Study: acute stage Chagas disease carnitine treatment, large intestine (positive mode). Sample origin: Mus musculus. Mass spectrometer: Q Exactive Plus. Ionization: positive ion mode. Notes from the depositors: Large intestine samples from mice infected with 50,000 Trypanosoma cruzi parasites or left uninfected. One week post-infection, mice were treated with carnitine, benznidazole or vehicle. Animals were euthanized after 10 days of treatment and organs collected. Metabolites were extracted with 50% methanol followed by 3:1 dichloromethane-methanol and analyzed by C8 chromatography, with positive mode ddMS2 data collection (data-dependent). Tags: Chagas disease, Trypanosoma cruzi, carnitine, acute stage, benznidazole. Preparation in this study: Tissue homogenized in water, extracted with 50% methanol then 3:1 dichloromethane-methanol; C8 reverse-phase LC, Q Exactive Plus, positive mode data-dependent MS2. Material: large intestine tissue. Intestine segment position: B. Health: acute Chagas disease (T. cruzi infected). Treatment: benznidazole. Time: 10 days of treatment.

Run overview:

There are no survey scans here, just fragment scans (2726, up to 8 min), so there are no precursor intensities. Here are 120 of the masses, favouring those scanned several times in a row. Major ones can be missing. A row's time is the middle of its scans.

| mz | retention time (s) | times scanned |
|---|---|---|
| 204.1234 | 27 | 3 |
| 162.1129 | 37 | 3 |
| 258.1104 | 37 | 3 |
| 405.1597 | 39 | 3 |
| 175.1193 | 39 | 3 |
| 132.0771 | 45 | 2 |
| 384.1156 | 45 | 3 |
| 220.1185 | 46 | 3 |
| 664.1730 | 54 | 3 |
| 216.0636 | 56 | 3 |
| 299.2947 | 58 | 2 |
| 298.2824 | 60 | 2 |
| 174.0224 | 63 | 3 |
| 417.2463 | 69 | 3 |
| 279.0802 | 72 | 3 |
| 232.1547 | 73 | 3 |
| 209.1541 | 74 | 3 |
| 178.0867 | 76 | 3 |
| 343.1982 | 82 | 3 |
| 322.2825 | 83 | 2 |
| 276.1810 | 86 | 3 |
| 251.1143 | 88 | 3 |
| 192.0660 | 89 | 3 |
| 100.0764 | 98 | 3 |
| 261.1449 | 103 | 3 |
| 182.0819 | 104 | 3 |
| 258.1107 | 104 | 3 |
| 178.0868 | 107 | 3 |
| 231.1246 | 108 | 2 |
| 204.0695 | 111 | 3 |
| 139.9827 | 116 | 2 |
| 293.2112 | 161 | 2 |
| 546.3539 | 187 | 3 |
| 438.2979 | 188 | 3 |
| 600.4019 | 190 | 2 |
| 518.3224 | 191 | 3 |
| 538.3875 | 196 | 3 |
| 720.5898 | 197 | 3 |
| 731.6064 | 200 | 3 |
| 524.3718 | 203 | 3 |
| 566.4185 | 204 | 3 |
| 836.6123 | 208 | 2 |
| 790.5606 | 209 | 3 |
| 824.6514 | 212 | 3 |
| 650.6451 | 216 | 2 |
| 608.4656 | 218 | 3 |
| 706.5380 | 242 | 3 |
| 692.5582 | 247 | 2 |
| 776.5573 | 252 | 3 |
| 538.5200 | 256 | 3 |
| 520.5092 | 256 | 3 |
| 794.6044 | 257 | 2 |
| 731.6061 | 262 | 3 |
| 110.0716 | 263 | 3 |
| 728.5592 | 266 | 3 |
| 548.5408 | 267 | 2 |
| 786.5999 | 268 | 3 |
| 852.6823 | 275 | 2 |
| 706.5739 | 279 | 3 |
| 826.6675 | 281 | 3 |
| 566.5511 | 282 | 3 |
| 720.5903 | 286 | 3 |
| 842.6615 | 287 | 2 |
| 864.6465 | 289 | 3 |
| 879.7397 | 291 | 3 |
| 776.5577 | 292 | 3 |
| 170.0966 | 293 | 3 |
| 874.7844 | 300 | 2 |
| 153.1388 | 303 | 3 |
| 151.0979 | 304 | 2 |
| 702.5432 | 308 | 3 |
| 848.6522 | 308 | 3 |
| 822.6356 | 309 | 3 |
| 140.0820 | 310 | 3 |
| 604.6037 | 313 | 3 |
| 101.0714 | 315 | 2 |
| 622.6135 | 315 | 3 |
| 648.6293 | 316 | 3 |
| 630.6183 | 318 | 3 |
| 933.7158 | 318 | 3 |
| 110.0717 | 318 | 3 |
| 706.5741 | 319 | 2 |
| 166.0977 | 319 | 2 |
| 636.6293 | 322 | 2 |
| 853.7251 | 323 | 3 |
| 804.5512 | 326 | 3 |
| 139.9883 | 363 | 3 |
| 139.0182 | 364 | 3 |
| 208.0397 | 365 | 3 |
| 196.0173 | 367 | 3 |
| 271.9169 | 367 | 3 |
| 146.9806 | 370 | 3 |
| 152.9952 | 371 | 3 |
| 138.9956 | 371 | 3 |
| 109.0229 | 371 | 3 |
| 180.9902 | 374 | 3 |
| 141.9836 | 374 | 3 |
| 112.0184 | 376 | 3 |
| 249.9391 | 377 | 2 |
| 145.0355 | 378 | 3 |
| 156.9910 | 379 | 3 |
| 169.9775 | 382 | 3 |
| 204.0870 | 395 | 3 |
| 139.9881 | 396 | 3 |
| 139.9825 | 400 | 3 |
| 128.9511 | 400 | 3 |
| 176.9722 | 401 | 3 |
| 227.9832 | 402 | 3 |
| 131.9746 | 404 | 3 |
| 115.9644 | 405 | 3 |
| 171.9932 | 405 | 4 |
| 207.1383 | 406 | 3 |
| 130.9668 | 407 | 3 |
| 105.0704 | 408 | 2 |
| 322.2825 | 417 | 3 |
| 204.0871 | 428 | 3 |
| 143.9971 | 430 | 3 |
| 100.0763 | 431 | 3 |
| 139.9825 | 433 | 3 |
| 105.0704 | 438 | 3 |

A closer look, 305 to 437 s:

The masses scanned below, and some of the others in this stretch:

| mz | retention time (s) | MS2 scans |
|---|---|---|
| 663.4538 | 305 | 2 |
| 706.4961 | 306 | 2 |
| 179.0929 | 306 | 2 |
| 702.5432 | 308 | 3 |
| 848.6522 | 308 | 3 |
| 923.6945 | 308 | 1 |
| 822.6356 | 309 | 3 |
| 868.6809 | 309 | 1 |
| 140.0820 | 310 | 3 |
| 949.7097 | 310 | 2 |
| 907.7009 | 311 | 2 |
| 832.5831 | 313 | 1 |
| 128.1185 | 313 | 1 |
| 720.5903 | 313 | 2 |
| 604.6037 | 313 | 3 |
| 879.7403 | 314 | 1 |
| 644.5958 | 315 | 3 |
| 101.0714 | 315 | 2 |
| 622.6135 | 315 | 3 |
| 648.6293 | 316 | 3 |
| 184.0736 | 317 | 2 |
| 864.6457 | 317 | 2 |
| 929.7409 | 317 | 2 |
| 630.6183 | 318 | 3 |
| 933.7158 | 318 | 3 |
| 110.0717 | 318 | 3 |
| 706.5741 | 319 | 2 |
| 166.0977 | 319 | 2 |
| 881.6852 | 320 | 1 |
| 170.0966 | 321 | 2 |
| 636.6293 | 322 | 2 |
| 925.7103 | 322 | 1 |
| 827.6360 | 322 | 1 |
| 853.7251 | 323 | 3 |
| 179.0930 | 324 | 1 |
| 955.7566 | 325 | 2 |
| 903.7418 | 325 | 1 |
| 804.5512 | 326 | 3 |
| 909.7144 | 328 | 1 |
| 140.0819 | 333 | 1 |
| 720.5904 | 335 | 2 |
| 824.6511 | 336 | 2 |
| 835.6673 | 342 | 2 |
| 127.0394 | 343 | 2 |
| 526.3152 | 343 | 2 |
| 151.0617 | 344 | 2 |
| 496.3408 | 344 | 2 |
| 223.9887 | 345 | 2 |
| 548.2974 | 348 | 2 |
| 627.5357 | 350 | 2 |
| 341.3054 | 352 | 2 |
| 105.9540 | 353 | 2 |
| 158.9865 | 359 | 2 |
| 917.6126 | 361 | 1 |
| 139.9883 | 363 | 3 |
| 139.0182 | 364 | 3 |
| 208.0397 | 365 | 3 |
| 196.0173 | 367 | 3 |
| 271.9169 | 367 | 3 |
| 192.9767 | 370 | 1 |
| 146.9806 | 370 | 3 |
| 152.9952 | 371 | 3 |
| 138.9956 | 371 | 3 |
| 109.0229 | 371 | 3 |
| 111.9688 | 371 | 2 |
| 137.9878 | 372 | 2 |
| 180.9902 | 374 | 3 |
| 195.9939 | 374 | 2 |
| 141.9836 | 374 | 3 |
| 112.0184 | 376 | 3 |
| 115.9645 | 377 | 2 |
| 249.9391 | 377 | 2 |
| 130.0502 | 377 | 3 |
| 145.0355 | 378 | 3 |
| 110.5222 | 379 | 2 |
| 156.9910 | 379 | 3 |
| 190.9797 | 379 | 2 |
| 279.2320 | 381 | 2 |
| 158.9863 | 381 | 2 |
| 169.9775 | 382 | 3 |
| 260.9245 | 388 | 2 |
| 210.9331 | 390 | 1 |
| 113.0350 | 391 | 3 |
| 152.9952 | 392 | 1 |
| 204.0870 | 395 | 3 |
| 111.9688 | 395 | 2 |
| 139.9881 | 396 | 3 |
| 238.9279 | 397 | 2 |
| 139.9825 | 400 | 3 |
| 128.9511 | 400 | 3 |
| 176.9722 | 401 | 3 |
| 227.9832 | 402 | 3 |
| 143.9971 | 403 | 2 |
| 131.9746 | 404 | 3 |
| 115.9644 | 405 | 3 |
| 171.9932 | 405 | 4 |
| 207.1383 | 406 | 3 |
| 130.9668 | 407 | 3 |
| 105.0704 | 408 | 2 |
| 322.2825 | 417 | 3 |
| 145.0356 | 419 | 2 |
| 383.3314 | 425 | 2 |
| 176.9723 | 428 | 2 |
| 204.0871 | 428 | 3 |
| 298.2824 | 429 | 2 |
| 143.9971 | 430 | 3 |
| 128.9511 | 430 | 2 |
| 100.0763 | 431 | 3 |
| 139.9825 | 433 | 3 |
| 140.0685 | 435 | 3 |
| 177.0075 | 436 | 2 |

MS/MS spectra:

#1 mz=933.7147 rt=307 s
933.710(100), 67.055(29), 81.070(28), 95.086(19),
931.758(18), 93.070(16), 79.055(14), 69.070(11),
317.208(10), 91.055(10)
Low-mass fragments fit 95.086 C7H11+, 93.070 C7H9+, 91.055 C7H7+, 81.070 C6H9+, 79.055 C6H7+, 69.070 C5H9+, 67.055 C5H7+. Often a marker: 91.055 (benzyl or tropylium); isomers are possible. No confident formula. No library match.

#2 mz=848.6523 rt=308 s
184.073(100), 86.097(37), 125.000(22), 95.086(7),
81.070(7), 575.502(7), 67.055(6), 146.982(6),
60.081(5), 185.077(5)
Likely formula C50H90NO7P ([M+H]+, ion C50H91NO7P+). (p = 0.85).
Peak formulas, by exact mass:
60.081 C3H10N+
67.055 C5H7+
81.070 C6H9+
86.097 C5H12N+
95.086 C7H11+
125.000 C2H6O4P+
184.073 C5H15NO4P+
575.502 C37H67O4+

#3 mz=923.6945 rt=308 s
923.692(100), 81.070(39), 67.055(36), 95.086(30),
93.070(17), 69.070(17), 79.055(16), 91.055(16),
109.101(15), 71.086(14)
Low-mass fragments fit 109.101 C8H13+, 95.086 C7H11+, 93.070 C7H9+, 91.055 C7H7+, 81.070 C6H9+, 79.055 C6H7+, 71.086 C5H11+, 69.070 C5H9+, 67.055 C5H7+. Often a marker: 91.055 (benzyl or tropylium); isomers are possible. No confident formula. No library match.

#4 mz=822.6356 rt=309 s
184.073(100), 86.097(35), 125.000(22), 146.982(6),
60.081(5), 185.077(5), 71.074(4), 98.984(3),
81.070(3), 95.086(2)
Likely the lipid PC O-40:5 (C48H88NO7P, [M+H]+). (p = 0.89).
Peak formulas, by exact mass:
60.081 C3H10N+
86.097 C5H12N+
125.000 C2H6O4P+
184.073 C5H15NO4P+

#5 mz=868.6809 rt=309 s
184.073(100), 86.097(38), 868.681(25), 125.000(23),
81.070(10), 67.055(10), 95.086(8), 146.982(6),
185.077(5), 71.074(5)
Likely formula C50H94NO8P ([M+H]+, ion C50H95NO8P+). (p = 0.84). Likely class: Glycerophospholipids. A better scan would help confirm this.
Peak formulas, by exact mass:
67.055 C5H7+
81.070 C6H9+
86.097 C5H12N+
95.086 C7H11+
125.000 C2H6O4P+
184.073 C5H15NO4P+
868.681 C50H95NO8P+ (precursor)

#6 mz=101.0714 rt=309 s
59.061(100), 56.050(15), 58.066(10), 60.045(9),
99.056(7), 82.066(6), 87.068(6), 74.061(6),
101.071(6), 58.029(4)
Likely formula C4H8N2O ([M+H]+, ion C4H9N2O+). (p = 0.82).
Peak formulas, by exact mass:
56.050 C3H6N+ (CH3NO lost)
58.066 C3H8N+ (HNCO lost)
59.061 C2H7N2+ (C2H2O lost)
60.045 C2H6NO+ (C2H3N lost)
74.061 C3H8NO+ (HCN lost)
101.071 C4H9N2O+ (precursor)

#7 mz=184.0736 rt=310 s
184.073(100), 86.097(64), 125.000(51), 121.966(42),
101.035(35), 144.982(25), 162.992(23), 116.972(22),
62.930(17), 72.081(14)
Composition C5H15NO4P+; not identified further. Possibly formed in the source.

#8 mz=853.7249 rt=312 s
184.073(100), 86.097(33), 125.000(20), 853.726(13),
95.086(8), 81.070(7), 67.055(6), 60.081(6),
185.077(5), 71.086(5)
Low-mass fragments fit 95.086 C7H11+, 86.097 C5H12N+, 81.070 C6H9+, 67.055 C5H7+, 60.081 C3H10N+. No confident formula. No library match.

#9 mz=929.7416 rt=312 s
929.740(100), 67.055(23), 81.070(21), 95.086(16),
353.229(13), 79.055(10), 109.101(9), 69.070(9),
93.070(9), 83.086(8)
Best ion formula, uncertain: C55H102NaO9+. This ion alone may not settle the call. (p = 0.77).
Peak formulas, by exact mass:
67.055 C5H7+
69.070 C5H9+
79.055 C6H7+
81.070 C6H9+
83.086 C6H11+
93.070 C7H9+
95.086 C7H11+
109.101 C8H13+

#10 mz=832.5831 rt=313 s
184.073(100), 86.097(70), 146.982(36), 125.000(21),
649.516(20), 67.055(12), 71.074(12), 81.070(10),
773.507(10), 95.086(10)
Best ion formula, uncertain: C46H84NNaO8P+. (p = 0.57).
Peak formulas, by exact mass:
67.055 C5H7+
81.070 C6H9+
86.097 C5H12N+
95.086 C7H11+
146.982 C2H5NaO4P+
773.507 C43H75NaO8P+ (C3H9N lost)

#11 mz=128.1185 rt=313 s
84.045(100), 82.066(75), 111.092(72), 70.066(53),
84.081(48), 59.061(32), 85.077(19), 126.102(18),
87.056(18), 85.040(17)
Composition C6H14N3+; not identified further. (p = 0.99).
Peak formulas, by exact mass:
59.061 C2H7N2+ (C4H7N lost)
70.066 C4H8N+ (C2H6N2 lost)
82.066 C5H8N+ (CH6N2 lost)
84.081 C5H10N+ (CH4N2 lost)
85.077 C4H9N2+ (C2H5N lost)
111.092 C6H11N2+ (NH3 lost)

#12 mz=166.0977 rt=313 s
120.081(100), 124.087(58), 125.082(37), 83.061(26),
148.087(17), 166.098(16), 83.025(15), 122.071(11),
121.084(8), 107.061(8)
Likely formula C8H11N3O ([M+H]+, ion C8H12N3O+).

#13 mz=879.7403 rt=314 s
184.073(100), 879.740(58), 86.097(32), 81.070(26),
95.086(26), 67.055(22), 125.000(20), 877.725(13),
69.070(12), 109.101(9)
Low-mass fragments fit 109.101 C8H13+, 95.086 C7H11+, 86.097 C5H12N+, 81.070 C6H9+, 69.070 C5H9+, 67.055 C5H7+. No confident formula. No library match.

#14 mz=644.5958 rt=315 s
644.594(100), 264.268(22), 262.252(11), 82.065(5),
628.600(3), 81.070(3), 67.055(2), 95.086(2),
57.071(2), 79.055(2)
A weak lead: Cer 40:1;O2, C40H79NO3, [M+Na]+. (p = 0.57).
Peak formulas, by exact mass:
57.071 C4H9+
67.055 C5H7+
79.055 C6H7+
81.070 C6H9+
82.065 C5H8N+
95.086 C7H11+
262.252 C16H33NNa+
264.268 C16H35NNa+
644.594 C40H79NNaO3+ (precursor)

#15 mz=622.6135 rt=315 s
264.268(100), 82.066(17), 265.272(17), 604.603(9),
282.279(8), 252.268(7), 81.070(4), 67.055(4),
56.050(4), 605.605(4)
Comes out with scan 14, and together they fit one molecule, C40H79NO3, as [M+Na]+ there and [M+H]+ here. [M+H]+ of Cer 18:1;O2/22:0, C40H79NO3 (rule-based lipid annotation).
Peak formulas, by exact mass:
67.055 C5H7+
81.070 C6H9+
82.066 C5H8N+
264.268 C18H34N+
282.279 C18H36NO+
604.603 C40H78NO2+ (H2O lost)

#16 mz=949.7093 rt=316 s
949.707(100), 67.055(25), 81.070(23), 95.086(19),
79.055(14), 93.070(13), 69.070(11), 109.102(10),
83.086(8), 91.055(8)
Low-mass fragments fit 109.102 C8H13+, 95.086 C7H11+, 93.070 C7H9+, 91.055 C7H7+, 83.086 C6H11+, 81.070 C6H9+, 79.055 C6H7+, 69.070 C5H9+, 67.055 C5H7+. Often a marker: 91.055 (benzyl or tropylium); isomers are possible. No confident formula. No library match.

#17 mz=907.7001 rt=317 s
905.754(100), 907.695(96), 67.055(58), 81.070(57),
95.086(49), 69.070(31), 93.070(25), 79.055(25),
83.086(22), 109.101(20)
Low-mass fragments fit 109.101 C8H13+, 95.086 C7H11+, 93.070 C7H9+, 83.086 C6H11+, 81.070 C6H9+, 79.055 C6H7+, 69.070 C5H9+, 67.055 C5H7+. No confident formula. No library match.

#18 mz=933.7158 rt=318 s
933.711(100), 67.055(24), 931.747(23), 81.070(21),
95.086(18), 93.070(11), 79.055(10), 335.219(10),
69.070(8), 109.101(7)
Low-mass fragments fit 109.101 C8H13+, 95.086 C7H11+, 93.070 C7H9+, 81.070 C6H9+, 79.055 C6H7+, 69.070 C5H9+, 67.055 C5H7+. No confident formula. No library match.

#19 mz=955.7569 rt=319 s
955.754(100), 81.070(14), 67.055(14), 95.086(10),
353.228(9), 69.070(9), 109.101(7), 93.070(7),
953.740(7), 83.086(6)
Best ion formula, uncertain: C57H104NaO9+. This ion alone may not settle the call. (p = 0.77).
Peak formulas, by exact mass:
67.055 C5H7+
69.070 C5H9+
81.070 C6H9+
83.086 C6H11+
93.070 C7H9+
95.086 C7H11+
109.101 C8H13+
353.228 C27H29+
955.754 C57H104NaO9+ (precursor)

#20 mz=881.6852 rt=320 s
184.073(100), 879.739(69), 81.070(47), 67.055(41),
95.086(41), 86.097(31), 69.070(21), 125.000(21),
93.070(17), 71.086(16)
Low-mass fragments fit 95.086 C7H11+, 93.070 C7H9+, 86.097 C5H12N+, 81.070 C6H9+, 71.086 C5H11+, 69.070 C5H9+, 67.055 C5H7+. No confident formula. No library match.

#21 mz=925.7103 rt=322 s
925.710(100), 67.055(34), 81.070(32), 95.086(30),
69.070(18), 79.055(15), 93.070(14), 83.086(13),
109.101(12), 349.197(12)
Low-mass fragments fit 109.101 C8H13+, 95.086 C7H11+, 93.070 C7H9+, 83.086 C6H11+, 81.070 C6H9+, 79.055 C6H7+, 69.070 C5H9+, 67.055 C5H7+. No confident formula. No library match.

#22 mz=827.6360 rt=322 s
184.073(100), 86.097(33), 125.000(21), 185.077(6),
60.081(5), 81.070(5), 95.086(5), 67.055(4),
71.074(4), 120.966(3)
Best ion formula, uncertain: C47H89NO8P+.

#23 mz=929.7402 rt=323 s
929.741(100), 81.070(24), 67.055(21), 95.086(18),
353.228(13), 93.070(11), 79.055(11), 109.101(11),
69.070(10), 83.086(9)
Low-mass fragments fit 109.101 C8H13+, 95.086 C7H11+, 93.070 C7H9+, 83.086 C6H11+, 81.070 C6H9+, 79.055 C6H7+, 69.070 C5H9+, 67.055 C5H7+. No confident formula. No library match.

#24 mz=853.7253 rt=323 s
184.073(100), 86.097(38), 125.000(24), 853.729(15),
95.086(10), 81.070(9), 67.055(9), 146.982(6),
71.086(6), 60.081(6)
Low-mass fragments fit 95.086 C7H11+, 86.097 C5H12N+, 81.070 C6H9+, 71.086 C5H11+, 67.055 C5H7+, 60.081 C3H10N+. No confident formula. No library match.

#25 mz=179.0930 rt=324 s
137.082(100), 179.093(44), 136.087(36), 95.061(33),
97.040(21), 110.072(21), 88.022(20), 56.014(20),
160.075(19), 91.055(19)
Likely formula C8H10N4O ([M+H]+, ion C8H11N4O+). (p = 0.77).
Peak formulas, by exact mass:
56.014 C2H2NO+
95.061 C5H7N2+ (C3H4N2O lost)
97.040 C4H5N2O+ (C4H6N2 lost)
110.072 C5H8N3+ (C3H3NO lost)
136.087 C7H10N3+ (HNCO lost)
137.082 C6H9N4+ (C2H2O lost)
160.075 C8H8N4+•
179.093 C8H11N4O+ (precursor)

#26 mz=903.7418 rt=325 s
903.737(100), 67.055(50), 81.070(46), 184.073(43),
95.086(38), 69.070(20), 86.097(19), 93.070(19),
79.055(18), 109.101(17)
Low-mass fragments fit 109.101 C8H13+, 95.086 C7H11+, 93.070 C7H9+, 86.097 C5H12N+, 81.070 C6H9+, 79.055 C6H7+, 69.070 C5H9+, 67.055 C5H7+. No confident formula. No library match.

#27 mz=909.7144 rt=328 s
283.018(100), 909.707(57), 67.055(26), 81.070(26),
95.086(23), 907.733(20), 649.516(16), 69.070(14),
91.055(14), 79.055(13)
Low-mass fragments fit 95.086 C7H11+, 91.055 C7H7+, 81.070 C6H9+, 79.055 C6H7+, 69.070 C5H9+, 67.055 C5H7+. No confident formula. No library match.

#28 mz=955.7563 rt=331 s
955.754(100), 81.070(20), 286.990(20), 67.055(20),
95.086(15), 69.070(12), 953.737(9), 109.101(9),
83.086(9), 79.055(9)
Low-mass fragments fit 109.101 C8H13+, 95.086 C7H11+, 83.086 C6H11+, 81.070 C6H9+, 79.055 C6H7+, 69.070 C5H9+, 67.055 C5H7+. No confident formula. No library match.

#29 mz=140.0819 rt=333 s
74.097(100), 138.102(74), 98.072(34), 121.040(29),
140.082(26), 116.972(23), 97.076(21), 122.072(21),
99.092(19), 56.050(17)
Composition C6H10N3O+; not identified further. A better scan would help confirm this.

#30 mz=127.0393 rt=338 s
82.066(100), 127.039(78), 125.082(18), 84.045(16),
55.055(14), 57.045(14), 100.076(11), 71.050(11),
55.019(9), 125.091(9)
Composition C6H7O3+; not identified further. A better scan would help confirm this. Some main peaks are unassigned, so the spectrum may be mixed.

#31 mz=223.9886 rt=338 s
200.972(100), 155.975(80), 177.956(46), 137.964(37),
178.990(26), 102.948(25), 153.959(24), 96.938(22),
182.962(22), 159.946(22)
Likely inorganic or metal-containing ion. (p = 0.80)

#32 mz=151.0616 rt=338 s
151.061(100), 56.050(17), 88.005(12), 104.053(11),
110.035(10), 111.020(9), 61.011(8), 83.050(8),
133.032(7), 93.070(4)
Best ion formula, uncertain: C6H7N4O+.

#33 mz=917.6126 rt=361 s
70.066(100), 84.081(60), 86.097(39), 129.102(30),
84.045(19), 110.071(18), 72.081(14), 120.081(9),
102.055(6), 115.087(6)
Low-mass fragments fit 120.081 C8H10N+, 115.087 C5H11N2O+, 110.071 C5H8N3+, 102.055 C4H8NO2+, 86.097 C5H12N+, 84.081 C5H10N+, 84.045 C4H6NO+, 72.081 C4H10N+, 70.066 C4H8N+. Often a marker: 110.071 (histidine immonium), 86.097 (leucine or isoleucine immonium), 84.081 (lysine or pipecolate immonium); isomers are possible. No confident formula. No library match.

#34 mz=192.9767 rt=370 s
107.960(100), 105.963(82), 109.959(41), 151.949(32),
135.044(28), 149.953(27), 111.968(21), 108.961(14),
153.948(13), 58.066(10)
Likely inorganic or metal-containing ion. (p = 0.80)

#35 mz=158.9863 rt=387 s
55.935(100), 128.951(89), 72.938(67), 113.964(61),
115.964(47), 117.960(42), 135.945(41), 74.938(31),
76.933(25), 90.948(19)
Likely inorganic or metal-containing ion. (p = 0.80)

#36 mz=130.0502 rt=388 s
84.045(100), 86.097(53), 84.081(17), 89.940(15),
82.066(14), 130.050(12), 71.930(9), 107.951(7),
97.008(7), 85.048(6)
Likely Pyroglutamic acid, O=C1CCC(C(=O)O)N1 or a close isomer (C5H7NO3, [M+H]+). (p = 0.78).
Structure candidates for C5H7NO3 [M+H]+, most likely first:
Pyroglutamic acid, O=C1CCC(C(=O)O)N1 (44%)
4-hydroxy-2,3-dihydro-1H-pyrrole-2-carboxylic acid, O=C(O)C1CC(O)=CN1 (3%)
not listed (53%)
Peak formulas, by exact mass:
84.045 C4H6NO+ (CH2O2 lost)
130.050 C5H8NO3+ (precursor)

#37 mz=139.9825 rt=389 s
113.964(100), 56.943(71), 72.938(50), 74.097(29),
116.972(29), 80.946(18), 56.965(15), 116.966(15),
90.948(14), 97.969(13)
Likely inorganic or metal-containing ion. (p = 0.80)

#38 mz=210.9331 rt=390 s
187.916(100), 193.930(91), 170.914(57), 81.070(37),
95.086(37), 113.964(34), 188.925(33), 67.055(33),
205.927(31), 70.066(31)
Likely inorganic or metal-containing ion. A better scan would help confirm this. (p = 0.78)

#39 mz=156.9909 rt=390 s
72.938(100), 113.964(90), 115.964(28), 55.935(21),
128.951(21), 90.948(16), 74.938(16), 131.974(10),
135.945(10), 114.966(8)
Likely inorganic or metal-containing ion. (p = 0.80)

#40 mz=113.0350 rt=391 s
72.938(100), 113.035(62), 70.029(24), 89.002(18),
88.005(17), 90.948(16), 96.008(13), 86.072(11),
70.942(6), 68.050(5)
Composition C4H5N2O2+; not identified further. A better scan would help confirm this. Some main peaks are unassigned, so the spectrum may be mixed.

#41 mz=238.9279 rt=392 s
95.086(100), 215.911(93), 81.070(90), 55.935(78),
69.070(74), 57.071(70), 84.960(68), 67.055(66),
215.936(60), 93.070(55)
Likely inorganic or metal-containing ion. A better scan would help confirm this. (p = 0.78)

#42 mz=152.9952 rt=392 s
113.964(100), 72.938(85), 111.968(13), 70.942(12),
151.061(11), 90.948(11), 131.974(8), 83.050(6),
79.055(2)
Likely inorganic or metal-containing ion. (p = 0.80)

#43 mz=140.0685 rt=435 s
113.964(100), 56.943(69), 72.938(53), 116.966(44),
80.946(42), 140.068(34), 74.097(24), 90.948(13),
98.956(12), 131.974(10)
Likely inorganic or metal-containing ion. (p = 0.80)

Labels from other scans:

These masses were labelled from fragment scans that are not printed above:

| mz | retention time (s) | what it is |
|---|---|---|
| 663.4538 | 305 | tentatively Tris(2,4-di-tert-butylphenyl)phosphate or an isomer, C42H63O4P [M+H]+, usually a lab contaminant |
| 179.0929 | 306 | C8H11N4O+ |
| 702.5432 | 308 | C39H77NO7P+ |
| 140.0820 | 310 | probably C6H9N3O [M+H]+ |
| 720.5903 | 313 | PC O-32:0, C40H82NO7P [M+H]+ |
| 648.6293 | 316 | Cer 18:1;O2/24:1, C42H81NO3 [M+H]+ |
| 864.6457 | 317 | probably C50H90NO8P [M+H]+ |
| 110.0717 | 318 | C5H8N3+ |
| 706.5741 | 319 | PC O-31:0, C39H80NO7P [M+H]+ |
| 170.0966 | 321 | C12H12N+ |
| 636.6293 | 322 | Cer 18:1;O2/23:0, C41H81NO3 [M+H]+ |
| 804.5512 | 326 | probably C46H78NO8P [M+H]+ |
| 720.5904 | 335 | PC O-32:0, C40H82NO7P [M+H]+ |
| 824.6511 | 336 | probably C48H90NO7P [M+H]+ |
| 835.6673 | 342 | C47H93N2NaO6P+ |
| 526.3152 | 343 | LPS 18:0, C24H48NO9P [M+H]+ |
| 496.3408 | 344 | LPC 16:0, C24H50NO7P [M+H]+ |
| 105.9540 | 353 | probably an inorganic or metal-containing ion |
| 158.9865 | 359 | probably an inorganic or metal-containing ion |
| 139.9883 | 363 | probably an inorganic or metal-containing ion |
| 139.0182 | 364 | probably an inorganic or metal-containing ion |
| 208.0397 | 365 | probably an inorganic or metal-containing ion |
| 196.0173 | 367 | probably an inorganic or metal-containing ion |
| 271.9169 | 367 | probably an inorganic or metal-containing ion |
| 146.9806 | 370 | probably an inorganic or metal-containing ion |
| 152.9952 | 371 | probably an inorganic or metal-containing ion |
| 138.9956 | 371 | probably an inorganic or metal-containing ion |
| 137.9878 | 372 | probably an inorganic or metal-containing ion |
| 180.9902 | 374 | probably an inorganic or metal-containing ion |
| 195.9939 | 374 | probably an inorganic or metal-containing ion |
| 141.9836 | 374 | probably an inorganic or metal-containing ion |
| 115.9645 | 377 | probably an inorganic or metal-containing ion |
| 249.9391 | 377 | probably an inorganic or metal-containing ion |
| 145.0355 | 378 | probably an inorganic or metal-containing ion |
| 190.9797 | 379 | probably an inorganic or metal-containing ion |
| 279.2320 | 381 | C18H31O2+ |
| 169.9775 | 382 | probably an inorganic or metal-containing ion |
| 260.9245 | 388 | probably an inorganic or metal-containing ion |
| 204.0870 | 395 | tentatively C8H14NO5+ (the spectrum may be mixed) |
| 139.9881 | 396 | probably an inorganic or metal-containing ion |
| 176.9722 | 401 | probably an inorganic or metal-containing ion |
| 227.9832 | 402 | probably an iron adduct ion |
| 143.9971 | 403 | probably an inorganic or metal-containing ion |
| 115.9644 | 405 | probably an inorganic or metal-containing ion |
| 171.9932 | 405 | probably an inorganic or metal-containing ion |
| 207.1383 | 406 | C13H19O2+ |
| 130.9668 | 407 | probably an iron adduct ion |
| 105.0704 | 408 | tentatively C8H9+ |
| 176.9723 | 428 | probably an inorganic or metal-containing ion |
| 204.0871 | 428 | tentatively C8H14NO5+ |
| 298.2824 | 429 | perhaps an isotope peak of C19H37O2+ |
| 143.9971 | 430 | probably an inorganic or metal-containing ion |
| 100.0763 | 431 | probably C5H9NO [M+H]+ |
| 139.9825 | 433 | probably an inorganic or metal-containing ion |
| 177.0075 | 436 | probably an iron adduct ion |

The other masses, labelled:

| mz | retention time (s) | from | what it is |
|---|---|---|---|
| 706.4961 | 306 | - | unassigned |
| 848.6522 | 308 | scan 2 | probably C50H90NO7P [M+H]+ |
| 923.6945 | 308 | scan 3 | unassigned |
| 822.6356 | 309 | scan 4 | likely PC O-40:5, C48H88NO7P [M+H]+ |
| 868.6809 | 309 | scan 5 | probably C50H94NO8P [M+H]+ |
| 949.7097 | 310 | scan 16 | unassigned |
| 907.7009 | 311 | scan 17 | unassigned |
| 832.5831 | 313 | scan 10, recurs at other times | tentatively C46H84NNaO8P+ (perhaps background, or a peak's tail) |
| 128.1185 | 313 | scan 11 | C6H14N3+ |
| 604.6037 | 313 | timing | probably [M+H-H2O]+ of the molecule that gives 622.6135 (Cer 18:1;O2/22:0) |
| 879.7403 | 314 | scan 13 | unassigned |
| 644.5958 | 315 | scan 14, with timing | probably [M+Na]+ of the molecule that gives 622.6135 (Cer 18:1;O2/22:0) |
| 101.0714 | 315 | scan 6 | probably C4H8N2O [M+H]+ |
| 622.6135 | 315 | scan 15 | Cer 18:1;O2/22:0, C40H79NO3 [M+H]+ |
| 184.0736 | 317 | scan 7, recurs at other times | probably C5H15NO4P+ (perhaps background, or a peak's tail) |
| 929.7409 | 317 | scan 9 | tentatively C55H102NaO9+ |
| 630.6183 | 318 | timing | probably [M+H-H2O]+ of the molecule that gives 648.6293 (Cer 18:1;O2/24:1) |
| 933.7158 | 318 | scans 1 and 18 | unassigned |
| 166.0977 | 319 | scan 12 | probably C8H11N3O [M+H]+ |
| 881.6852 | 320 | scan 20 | unassigned |
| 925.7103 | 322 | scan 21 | unassigned |
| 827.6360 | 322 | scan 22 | perhaps an isotope peak of C47H89NO8P+ |
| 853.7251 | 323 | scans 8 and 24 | unassigned |
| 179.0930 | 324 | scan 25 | probably C8H10N4O [M+H]+ |
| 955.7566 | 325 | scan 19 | tentatively C57H104NaO9+ |
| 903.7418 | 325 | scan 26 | unassigned |
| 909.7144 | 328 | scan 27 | unassigned |
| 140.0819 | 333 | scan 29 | probably C6H10N3O+ |
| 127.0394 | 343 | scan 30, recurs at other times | probably C6H7O3+ (the spectrum may be mixed) (perhaps background, or a peak's tail) |
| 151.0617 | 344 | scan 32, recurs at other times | tentatively C6H7N4O+ (perhaps background, or a peak's tail) |
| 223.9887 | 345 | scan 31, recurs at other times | probably an inorganic or metal-containing ion (perhaps background, or a peak's tail) |
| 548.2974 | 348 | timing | probably [M+Na]+ of the molecule that gives 526.3152 (LPS 18:0) |
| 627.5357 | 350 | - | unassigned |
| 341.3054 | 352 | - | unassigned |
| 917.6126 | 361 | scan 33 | unassigned |
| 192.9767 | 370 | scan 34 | probably an inorganic or metal-containing ion |
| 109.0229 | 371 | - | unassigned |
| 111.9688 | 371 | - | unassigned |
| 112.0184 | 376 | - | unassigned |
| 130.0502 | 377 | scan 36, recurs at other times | likely Pyroglutamic acid or an isomer, C5H7NO3 [M+H]+ (perhaps background, or a peak's tail) |
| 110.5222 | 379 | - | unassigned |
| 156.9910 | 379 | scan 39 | probably an inorganic or metal-containing ion |
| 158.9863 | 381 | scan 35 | probably an inorganic or metal-containing ion |
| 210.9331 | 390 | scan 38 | probably an inorganic or metal-containing ion |
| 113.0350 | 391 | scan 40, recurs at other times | probably C4H5N2O2+ (the spectrum may be mixed) (perhaps background, or a peak's tail) |
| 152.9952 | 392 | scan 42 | probably an inorganic or metal-containing ion |
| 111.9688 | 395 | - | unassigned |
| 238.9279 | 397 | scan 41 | probably an inorganic or metal-containing ion |
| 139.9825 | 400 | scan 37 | probably an inorganic or metal-containing ion |
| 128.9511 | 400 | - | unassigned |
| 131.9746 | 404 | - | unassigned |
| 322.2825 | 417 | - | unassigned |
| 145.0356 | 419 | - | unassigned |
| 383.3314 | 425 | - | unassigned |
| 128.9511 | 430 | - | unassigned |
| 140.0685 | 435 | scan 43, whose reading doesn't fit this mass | unassigned |

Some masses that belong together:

- At 315 s, 3 masses probably come from one molecule, Cer 18:1;O2/22:0 (C40H79NO3): 622.6135 [M+H]+, 644.5958 [M+Na]+ and 604.6037 [M+H-H2O]+.
- At 316 s, 2 masses probably come from one molecule, Cer 18:1;O2/24:1 (C42H81NO3): 648.6293 [M+H]+ and 630.6183 [M+H-H2O]+.
- At 343 s, 2 masses probably come from one molecule, LPS 18:0 (C24H48NO9P): 526.3152 [M+H]+ and 548.2974 [M+Na]+.